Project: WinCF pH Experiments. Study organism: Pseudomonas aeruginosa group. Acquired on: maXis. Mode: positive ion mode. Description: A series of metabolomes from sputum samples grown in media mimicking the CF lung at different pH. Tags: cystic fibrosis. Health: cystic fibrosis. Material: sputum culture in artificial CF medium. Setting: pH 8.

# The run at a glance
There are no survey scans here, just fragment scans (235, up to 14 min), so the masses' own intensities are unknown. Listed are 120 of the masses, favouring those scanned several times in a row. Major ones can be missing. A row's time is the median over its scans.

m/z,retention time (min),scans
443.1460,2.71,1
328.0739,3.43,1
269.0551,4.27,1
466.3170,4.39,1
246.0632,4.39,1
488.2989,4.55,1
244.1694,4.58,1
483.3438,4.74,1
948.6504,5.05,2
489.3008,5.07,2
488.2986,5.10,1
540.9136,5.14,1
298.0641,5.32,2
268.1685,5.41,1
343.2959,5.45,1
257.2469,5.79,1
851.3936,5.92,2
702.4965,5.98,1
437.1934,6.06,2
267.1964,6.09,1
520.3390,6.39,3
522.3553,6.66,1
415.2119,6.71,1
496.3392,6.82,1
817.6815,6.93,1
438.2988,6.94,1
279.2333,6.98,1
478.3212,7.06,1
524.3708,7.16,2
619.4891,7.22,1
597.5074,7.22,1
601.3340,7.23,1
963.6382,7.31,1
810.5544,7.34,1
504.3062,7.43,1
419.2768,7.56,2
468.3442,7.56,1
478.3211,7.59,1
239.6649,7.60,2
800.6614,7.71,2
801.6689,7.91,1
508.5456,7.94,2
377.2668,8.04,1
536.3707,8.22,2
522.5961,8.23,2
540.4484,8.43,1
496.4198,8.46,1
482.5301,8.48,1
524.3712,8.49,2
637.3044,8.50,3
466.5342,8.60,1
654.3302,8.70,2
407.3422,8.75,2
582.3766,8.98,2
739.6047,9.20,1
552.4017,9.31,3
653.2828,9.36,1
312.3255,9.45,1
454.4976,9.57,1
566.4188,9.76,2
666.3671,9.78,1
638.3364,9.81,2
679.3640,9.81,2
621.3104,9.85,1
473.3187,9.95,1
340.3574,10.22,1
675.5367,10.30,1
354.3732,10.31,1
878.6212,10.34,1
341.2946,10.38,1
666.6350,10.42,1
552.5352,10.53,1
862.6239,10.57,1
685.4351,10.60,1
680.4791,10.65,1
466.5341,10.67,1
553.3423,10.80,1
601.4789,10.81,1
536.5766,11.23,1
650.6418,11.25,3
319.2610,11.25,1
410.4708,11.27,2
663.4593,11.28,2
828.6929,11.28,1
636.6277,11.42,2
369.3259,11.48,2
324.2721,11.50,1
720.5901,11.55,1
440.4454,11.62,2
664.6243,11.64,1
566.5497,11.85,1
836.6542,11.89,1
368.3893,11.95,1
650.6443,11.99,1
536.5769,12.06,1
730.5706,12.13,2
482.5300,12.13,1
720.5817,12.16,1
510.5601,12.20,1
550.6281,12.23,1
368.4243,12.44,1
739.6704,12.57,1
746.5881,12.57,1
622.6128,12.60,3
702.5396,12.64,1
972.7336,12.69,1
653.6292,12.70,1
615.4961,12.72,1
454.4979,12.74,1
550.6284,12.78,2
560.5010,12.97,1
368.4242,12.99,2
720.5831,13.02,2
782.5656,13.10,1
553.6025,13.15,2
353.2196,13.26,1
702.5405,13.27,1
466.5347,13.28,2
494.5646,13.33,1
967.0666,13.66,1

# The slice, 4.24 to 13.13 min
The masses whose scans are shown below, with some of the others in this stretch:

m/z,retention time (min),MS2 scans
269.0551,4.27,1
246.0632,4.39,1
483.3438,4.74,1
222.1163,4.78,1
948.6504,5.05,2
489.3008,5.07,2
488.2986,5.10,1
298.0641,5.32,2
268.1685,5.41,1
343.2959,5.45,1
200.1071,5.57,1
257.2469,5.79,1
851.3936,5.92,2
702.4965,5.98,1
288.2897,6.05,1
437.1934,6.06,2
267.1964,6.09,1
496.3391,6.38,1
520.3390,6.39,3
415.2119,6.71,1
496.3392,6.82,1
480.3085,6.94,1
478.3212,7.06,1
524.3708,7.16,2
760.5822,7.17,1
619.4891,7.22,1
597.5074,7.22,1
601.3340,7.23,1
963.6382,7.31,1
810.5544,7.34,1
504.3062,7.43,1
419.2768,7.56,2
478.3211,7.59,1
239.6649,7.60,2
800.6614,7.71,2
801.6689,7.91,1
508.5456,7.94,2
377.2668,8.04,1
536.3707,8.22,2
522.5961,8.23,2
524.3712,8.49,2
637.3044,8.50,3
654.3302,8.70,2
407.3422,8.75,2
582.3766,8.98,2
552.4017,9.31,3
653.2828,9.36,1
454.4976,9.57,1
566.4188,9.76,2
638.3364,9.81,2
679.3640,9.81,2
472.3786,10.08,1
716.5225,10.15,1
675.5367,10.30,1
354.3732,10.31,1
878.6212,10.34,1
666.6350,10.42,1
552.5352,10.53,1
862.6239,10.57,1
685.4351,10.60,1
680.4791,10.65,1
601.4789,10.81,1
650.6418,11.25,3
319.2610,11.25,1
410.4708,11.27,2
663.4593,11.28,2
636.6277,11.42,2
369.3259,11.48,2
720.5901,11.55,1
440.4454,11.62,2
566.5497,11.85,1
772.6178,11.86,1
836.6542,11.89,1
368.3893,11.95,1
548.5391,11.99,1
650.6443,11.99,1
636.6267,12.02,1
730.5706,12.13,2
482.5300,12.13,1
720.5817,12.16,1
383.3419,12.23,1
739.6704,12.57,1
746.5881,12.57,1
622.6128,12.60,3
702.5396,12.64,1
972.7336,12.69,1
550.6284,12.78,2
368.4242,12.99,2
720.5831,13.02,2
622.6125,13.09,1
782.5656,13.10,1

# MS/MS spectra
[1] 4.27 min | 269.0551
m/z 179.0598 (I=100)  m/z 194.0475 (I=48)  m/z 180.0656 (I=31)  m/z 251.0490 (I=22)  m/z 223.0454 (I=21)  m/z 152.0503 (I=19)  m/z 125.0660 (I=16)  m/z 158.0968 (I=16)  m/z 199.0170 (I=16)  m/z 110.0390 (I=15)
Tentatively Phenazine-1,6-dicarboxylic acid, O=C(O)c1cccc2nc3c(C(=O)O)cccc3nc12 or a related isomer (C14H8N2O4, [M+H]+). Much of the strong signal is not assigned to this ion.

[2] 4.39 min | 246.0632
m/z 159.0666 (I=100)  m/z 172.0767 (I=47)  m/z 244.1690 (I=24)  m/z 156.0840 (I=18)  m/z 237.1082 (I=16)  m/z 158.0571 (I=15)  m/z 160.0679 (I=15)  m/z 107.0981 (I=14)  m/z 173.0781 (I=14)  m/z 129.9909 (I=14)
Unassigned.

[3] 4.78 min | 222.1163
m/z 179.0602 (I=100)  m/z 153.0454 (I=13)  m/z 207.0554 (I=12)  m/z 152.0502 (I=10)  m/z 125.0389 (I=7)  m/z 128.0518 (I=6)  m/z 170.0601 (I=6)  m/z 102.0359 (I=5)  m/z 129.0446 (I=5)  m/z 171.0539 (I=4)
Formula candidates: C9H20NO3S+ 0.09.

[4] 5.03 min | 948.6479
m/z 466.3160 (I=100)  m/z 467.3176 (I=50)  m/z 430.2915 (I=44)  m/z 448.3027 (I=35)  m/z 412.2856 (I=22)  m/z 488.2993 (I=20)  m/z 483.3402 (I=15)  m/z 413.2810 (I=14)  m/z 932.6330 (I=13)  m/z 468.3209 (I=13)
Composition C52H90N3O12+; not identified further. Another ion of the same compound would help confirm this. Confidence 0.97.

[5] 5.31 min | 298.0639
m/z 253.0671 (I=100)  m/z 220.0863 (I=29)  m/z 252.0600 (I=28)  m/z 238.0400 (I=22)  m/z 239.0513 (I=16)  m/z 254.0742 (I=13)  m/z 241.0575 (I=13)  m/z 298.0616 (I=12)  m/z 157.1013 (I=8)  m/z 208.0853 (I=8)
Mass differences fit CO2 to 254.0742. Fragment formulas: 252.0600 C14H10N3S+, 220.0863 C14H10N3+. Likely formula C15H11N3O2S ([M+H]+, ion C15H12N3O2S+). Confidence 0.82.

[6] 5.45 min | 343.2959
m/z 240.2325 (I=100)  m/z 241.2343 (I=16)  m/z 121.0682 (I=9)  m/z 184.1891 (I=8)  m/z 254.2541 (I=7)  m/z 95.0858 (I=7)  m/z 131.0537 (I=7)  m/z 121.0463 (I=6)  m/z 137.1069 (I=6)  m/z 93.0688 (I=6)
Assigned product ions: 240.2325 C15H30NO+, 137.1069 C8H13N2+, 95.0858 C7H11+. Composition C19H39N2O3+; not identified further. Confidence 0.99. Class: Carboxylic acids and derivatives.

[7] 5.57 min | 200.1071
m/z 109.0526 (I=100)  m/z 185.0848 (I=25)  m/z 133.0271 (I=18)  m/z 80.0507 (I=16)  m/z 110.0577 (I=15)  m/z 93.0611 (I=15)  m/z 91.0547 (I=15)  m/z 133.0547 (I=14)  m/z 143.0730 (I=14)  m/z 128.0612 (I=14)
Likely formula C13H13NO ([M+H]+, ion C13H14NO+).

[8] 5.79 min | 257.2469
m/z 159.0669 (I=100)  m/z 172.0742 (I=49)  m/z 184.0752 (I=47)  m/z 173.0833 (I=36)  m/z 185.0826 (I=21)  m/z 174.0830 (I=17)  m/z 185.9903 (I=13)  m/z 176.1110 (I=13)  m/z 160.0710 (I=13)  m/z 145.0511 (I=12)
Not annotated.

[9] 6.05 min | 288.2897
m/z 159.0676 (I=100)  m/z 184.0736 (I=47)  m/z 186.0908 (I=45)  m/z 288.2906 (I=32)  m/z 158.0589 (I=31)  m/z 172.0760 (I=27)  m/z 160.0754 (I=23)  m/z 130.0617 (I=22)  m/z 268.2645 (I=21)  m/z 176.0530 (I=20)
No annotation.

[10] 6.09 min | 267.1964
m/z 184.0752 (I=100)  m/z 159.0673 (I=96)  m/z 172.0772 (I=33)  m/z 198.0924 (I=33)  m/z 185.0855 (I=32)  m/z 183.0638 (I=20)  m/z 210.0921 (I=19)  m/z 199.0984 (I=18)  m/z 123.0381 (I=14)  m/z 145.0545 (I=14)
Unassigned.

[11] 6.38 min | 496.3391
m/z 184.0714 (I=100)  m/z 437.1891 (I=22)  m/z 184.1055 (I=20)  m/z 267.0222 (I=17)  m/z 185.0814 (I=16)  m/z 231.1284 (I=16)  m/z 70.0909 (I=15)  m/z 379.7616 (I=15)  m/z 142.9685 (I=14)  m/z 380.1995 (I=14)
Lipid: LPC 16:0 (C24H50NO7P, [M+H]+).

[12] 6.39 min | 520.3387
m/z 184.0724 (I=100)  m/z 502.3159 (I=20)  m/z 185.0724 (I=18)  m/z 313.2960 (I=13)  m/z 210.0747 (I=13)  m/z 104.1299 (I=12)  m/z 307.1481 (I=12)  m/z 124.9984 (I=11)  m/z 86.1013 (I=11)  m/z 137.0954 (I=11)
Level 3: LPC 18:2 | C26H50NO7P | [M+H]+.

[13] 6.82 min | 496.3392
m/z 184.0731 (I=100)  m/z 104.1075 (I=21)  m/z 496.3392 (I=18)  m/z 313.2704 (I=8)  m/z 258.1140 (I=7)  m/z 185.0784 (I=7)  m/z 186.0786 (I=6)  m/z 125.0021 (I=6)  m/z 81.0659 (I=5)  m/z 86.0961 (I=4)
Lipid: LPC 16:0 (C24H50NO7P, [M+H]+).

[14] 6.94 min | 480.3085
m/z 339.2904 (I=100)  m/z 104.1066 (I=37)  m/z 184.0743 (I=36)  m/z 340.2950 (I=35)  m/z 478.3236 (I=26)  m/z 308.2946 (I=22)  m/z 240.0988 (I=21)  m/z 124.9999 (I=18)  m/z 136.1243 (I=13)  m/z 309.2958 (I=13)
Composition C23H47NO7P+; not identified further. Confidence 0.99. Class: Glycerophospholipids.

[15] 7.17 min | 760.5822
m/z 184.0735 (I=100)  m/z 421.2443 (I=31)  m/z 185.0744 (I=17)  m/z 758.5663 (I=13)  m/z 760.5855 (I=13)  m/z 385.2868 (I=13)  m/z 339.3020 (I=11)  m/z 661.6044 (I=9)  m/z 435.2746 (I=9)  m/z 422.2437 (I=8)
Peaks explained: 339.3020 C25H39+, 184.0735 C5H15NO4P+. [M+H]+ of PC 34:1, C42H82NO8P (rule-based lipid annotation).

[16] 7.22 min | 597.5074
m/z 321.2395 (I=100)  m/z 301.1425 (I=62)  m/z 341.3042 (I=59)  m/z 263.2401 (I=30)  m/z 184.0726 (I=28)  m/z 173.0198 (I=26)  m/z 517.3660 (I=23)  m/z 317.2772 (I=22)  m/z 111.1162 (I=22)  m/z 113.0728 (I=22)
Best ion formula, uncertain: C36H69O6+. Much of the strong signal is not assigned to this ion.

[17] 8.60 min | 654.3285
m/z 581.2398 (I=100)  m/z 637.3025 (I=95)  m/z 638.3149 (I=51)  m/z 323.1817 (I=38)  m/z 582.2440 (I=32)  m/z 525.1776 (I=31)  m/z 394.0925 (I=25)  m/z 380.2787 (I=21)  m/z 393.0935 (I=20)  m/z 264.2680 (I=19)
Mass differences fit NH3 to 637.3025.

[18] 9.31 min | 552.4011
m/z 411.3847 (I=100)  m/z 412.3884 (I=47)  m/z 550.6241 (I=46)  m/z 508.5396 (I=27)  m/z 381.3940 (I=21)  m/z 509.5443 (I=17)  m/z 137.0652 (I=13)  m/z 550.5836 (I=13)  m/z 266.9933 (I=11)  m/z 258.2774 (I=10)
Peaks explained: 411.3847 C26H51O3+, 258.2774 C16H36NO+. Lipid: LPE 23:0 (C28H58NO7P, [M+H]+).

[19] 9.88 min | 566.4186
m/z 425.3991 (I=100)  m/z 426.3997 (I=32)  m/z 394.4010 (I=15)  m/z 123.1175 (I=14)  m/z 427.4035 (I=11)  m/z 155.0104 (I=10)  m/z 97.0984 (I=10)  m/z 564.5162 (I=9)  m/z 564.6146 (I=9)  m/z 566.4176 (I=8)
Fragments: 425.3991 C27H53O3+, 155.0104 C3H8O5P+, 123.1175 C9H15+. lysophosphatidylethanolamine; LPE 24:0; C29H60NO7P; [M+H]+.

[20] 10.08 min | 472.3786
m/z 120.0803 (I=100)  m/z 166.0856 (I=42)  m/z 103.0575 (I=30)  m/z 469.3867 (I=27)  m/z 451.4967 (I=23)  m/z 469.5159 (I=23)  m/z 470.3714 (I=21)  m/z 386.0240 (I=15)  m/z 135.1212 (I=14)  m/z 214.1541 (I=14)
Best ion formula, uncertain: C30H50NO3+. Much of the strong signal is not assigned to this ion.

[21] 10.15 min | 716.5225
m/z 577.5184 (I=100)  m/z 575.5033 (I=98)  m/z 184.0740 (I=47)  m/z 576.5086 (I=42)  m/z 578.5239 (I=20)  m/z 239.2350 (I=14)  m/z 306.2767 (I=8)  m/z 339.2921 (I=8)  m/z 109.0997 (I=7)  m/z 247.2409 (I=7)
Composition C39H75NO8P+; not identified further. Confidence 1.00.

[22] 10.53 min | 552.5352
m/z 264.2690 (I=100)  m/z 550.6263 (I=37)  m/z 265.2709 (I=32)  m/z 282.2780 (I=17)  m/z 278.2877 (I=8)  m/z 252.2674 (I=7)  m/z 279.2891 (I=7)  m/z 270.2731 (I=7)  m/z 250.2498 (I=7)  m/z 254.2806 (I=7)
The fragments point to ceramide: Cer 18:1;O2/17:0, C35H69NO3, [M+H]+.

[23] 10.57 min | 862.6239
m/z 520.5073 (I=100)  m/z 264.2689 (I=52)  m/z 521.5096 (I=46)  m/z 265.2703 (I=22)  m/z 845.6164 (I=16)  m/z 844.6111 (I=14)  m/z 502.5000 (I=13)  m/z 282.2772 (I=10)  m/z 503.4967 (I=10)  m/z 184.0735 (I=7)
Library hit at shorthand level: Hex2Cer 18:1;O2/16:0 | C46H87NO13 | [M+H]+.

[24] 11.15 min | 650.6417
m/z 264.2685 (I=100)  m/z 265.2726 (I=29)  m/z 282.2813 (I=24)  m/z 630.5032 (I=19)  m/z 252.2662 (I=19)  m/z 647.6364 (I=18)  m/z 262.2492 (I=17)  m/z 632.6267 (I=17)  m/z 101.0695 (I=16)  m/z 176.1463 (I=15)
The fragments point to ceramide: Cer 18:1;O2/24:0, C42H83NO3, [M+H]+. Double-bond positions are not determined.

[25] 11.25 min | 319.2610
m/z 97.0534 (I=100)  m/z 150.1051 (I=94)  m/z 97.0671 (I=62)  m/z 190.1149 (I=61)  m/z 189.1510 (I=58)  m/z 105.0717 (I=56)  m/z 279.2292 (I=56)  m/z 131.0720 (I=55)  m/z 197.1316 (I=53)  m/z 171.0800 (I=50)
Unassigned.

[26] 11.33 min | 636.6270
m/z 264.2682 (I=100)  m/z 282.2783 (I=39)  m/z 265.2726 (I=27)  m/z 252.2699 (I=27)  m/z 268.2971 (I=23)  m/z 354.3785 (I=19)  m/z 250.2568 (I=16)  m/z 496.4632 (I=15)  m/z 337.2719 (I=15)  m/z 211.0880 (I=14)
Lipid: Cer 18:1;O2/23:0 (C41H81NO3, [M+H]+).

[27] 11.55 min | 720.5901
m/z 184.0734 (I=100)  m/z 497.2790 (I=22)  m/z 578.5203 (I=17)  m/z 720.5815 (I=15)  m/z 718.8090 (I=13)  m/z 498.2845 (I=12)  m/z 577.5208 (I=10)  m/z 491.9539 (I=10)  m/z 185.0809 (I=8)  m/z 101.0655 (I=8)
Assigned product ions: 577.5208 C37H69O4+, 184.0734 C5H15NO4P+. Level 3: PC O-32:0 | C40H82NO7P | [M+H]+. Sum composition; the individual chains are not resolved.

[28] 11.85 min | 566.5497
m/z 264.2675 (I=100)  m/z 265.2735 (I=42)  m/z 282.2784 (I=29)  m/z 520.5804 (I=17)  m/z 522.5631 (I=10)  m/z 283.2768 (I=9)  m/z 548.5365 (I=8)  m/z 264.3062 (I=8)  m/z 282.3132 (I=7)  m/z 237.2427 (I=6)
[M+H]+ of Cer 18:1;O2/18:0, C36H71NO3 (rule-based lipid annotation).

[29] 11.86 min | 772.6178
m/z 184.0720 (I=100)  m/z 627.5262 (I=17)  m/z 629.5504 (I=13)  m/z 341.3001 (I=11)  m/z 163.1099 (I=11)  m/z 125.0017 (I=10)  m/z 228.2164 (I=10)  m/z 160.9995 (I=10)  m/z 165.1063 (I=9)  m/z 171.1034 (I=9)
Fragments: 629.5504 C41H73O4+, 184.0720 C5H15NO4P+, 160.9995 C5H6O4P+. [M+H]+ of PC O-36:2, C44H86NO7P (rule-based lipid annotation).

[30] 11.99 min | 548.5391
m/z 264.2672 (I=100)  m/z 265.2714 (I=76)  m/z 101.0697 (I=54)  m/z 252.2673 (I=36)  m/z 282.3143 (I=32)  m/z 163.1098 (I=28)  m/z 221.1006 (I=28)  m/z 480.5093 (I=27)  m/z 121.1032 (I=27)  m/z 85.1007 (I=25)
Lipid: Cer 18:1;O2/18:0 (C36H71NO3, [M+H-H2O]+).

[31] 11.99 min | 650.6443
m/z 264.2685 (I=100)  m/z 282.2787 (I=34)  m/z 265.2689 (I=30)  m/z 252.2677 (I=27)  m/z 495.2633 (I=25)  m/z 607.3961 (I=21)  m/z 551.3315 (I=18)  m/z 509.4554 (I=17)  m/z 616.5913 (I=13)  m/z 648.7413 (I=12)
Fragments are those of a ceramide. Mass fits Cer 18:1;O2/24:0, C42H83NO3, as [M+H]+.

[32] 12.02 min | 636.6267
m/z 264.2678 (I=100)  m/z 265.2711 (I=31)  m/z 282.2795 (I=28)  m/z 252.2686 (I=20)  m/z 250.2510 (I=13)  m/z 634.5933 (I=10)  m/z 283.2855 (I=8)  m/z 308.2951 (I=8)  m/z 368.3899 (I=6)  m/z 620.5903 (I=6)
[M+H]+ of Cer 18:1;O2/23:0, C41H81NO3 (rule-based lipid annotation).

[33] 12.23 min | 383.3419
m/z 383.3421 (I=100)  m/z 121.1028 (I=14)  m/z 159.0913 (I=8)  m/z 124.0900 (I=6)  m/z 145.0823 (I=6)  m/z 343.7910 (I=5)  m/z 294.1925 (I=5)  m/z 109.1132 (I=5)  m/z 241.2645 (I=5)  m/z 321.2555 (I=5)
Low-mass fragments fit 159.0913 C10H11N2+. Often a marker: 159.0913 (tryptophan immonium); isomers are possible.

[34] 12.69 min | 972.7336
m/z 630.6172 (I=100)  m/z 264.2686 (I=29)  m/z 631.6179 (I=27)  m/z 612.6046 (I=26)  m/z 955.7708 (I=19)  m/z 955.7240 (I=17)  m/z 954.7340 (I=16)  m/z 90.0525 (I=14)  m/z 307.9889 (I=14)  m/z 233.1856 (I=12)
Probably Hex2Cer 42:2;O2, C54H101NO13, as [M+H]+. Confidence 0.88.

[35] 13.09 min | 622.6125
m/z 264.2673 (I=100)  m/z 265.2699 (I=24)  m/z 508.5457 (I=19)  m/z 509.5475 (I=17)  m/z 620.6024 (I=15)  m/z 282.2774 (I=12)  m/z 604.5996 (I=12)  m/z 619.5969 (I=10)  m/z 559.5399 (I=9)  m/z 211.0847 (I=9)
Assigned ions: 508.5457 C34H70NO+, 264.2673 C18H34N+. Level 3: Cer 18:1;O2/22:0 | C40H79NO3 | [M+H]+.

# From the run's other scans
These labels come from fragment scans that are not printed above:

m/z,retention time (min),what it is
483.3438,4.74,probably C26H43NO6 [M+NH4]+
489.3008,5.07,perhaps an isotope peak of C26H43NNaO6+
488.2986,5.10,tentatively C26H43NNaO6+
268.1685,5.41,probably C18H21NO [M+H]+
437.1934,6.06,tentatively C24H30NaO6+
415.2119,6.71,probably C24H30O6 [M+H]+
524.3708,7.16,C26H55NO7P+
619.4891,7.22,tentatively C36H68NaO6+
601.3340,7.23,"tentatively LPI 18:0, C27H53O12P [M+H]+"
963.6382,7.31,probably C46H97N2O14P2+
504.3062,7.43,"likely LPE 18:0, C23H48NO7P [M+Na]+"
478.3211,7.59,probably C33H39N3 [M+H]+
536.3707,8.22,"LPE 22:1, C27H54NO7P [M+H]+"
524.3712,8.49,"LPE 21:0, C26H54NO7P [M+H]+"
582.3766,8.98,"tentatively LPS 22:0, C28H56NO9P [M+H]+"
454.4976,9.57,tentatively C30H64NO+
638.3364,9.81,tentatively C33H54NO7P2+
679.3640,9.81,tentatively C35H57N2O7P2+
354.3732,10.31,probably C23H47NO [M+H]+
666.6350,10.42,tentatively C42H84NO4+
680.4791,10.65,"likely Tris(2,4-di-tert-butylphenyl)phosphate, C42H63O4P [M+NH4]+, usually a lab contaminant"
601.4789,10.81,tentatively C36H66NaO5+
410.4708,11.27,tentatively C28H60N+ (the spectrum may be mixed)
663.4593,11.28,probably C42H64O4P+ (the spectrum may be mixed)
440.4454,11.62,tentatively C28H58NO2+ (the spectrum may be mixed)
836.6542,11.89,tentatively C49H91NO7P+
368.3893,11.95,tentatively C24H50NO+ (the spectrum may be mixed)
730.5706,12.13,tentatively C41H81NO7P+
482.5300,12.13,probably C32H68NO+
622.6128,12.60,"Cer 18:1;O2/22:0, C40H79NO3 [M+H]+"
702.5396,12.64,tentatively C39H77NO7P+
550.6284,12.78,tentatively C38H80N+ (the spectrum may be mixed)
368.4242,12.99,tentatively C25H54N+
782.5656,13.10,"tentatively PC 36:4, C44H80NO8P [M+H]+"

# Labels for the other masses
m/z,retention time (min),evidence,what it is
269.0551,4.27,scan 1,"tentatively Phenazine-1,6-dicarboxylic acid or an isomer, C14H8N2O4 [M+H]+ (the spectrum may be mixed)"
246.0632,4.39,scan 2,unlabelled
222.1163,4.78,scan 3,unlabelled
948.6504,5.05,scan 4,probably C52H90N3O12+
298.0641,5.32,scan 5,probably C15H11N3O2S [M+H]+
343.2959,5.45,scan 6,C19H39N2O3+
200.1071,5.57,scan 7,probably C13H13NO [M+H]+
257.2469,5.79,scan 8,unlabelled
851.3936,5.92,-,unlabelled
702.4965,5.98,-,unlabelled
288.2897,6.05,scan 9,unlabelled
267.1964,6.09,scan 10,unlabelled
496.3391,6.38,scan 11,"LPC 16:0, C24H50NO7P [M+H]+"
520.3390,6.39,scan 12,"LPC 18:2, C26H50NO7P [M+H]+"
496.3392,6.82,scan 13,"LPC 16:0, C24H50NO7P [M+H]+"
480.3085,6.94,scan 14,C23H47NO7P+
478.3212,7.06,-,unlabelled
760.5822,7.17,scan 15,"PC 34:1, C42H82NO8P [M+H]+"
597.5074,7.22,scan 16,tentatively C36H69O6+ (the spectrum may be mixed)
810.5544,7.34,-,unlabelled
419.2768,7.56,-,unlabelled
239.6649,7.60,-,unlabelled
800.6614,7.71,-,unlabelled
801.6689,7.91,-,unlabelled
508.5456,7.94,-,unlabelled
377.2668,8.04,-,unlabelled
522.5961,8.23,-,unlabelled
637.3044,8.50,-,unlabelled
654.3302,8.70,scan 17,unlabelled
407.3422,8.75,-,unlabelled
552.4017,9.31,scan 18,"LPE 23:0, C28H58NO7P [M+H]+"
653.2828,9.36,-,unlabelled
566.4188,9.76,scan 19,"LPE 24:0, C29H60NO7P [M+H]+"
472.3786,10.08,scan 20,tentatively C30H50NO3+ (the spectrum may be mixed)
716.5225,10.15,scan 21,C39H75NO8P+
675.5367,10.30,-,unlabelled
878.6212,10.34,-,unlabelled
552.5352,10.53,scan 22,"Cer 18:1;O2/17:0, C35H69NO3 [M+H]+"
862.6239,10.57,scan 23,"putatively Hex2Cer 18:1;O2/16:0, C46H87NO13 [M+H]+"
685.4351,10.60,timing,"probably [M+Na]+ of the molecule that gives 680.4791 (likely Tris(2,4-di-tert-butylphenyl)phosphate), usually a lab contaminant"
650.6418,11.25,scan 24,"Cer 18:1;O2/24:0, C42H83NO3 [M+H]+"
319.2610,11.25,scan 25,unlabelled
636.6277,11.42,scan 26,"Cer 18:1;O2/23:0, C41H81NO3 [M+H]+"
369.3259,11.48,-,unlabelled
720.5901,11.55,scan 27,"PC O-32:0, C40H82NO7P [M+H]+"
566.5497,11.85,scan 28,"Cer 18:1;O2/18:0, C36H71NO3 [M+H]+"
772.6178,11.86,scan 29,"PC O-36:2, C44H86NO7P [M+H]+"
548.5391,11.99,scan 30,"Cer 18:1;O2/18:0, C36H71NO3 [M+H-H2O]+"
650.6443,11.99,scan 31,"Cer 18:1;O2/24:0, C42H83NO3 [M+H]+"
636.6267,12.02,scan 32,"Cer 18:1;O2/23:0, C41H81NO3 [M+H]+"
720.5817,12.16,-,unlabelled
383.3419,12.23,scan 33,unlabelled
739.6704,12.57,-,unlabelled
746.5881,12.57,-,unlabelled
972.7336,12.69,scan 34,"likely Hex2Cer 42:2;O2, C54H101NO13 [M+H]+"
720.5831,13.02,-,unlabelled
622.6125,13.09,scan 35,"Cer 18:1;O2/22:0, C40H79NO3 [M+H]+"

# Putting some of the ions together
- At 10.65 min, 2 masses probably come from one molecule, likely Tris(2,4-di-tert-butylphenyl)phosphate (C42H63O4P), usually a lab contaminant: 680.4791 [M+NH4]+ and 685.4351 [M+Na]+.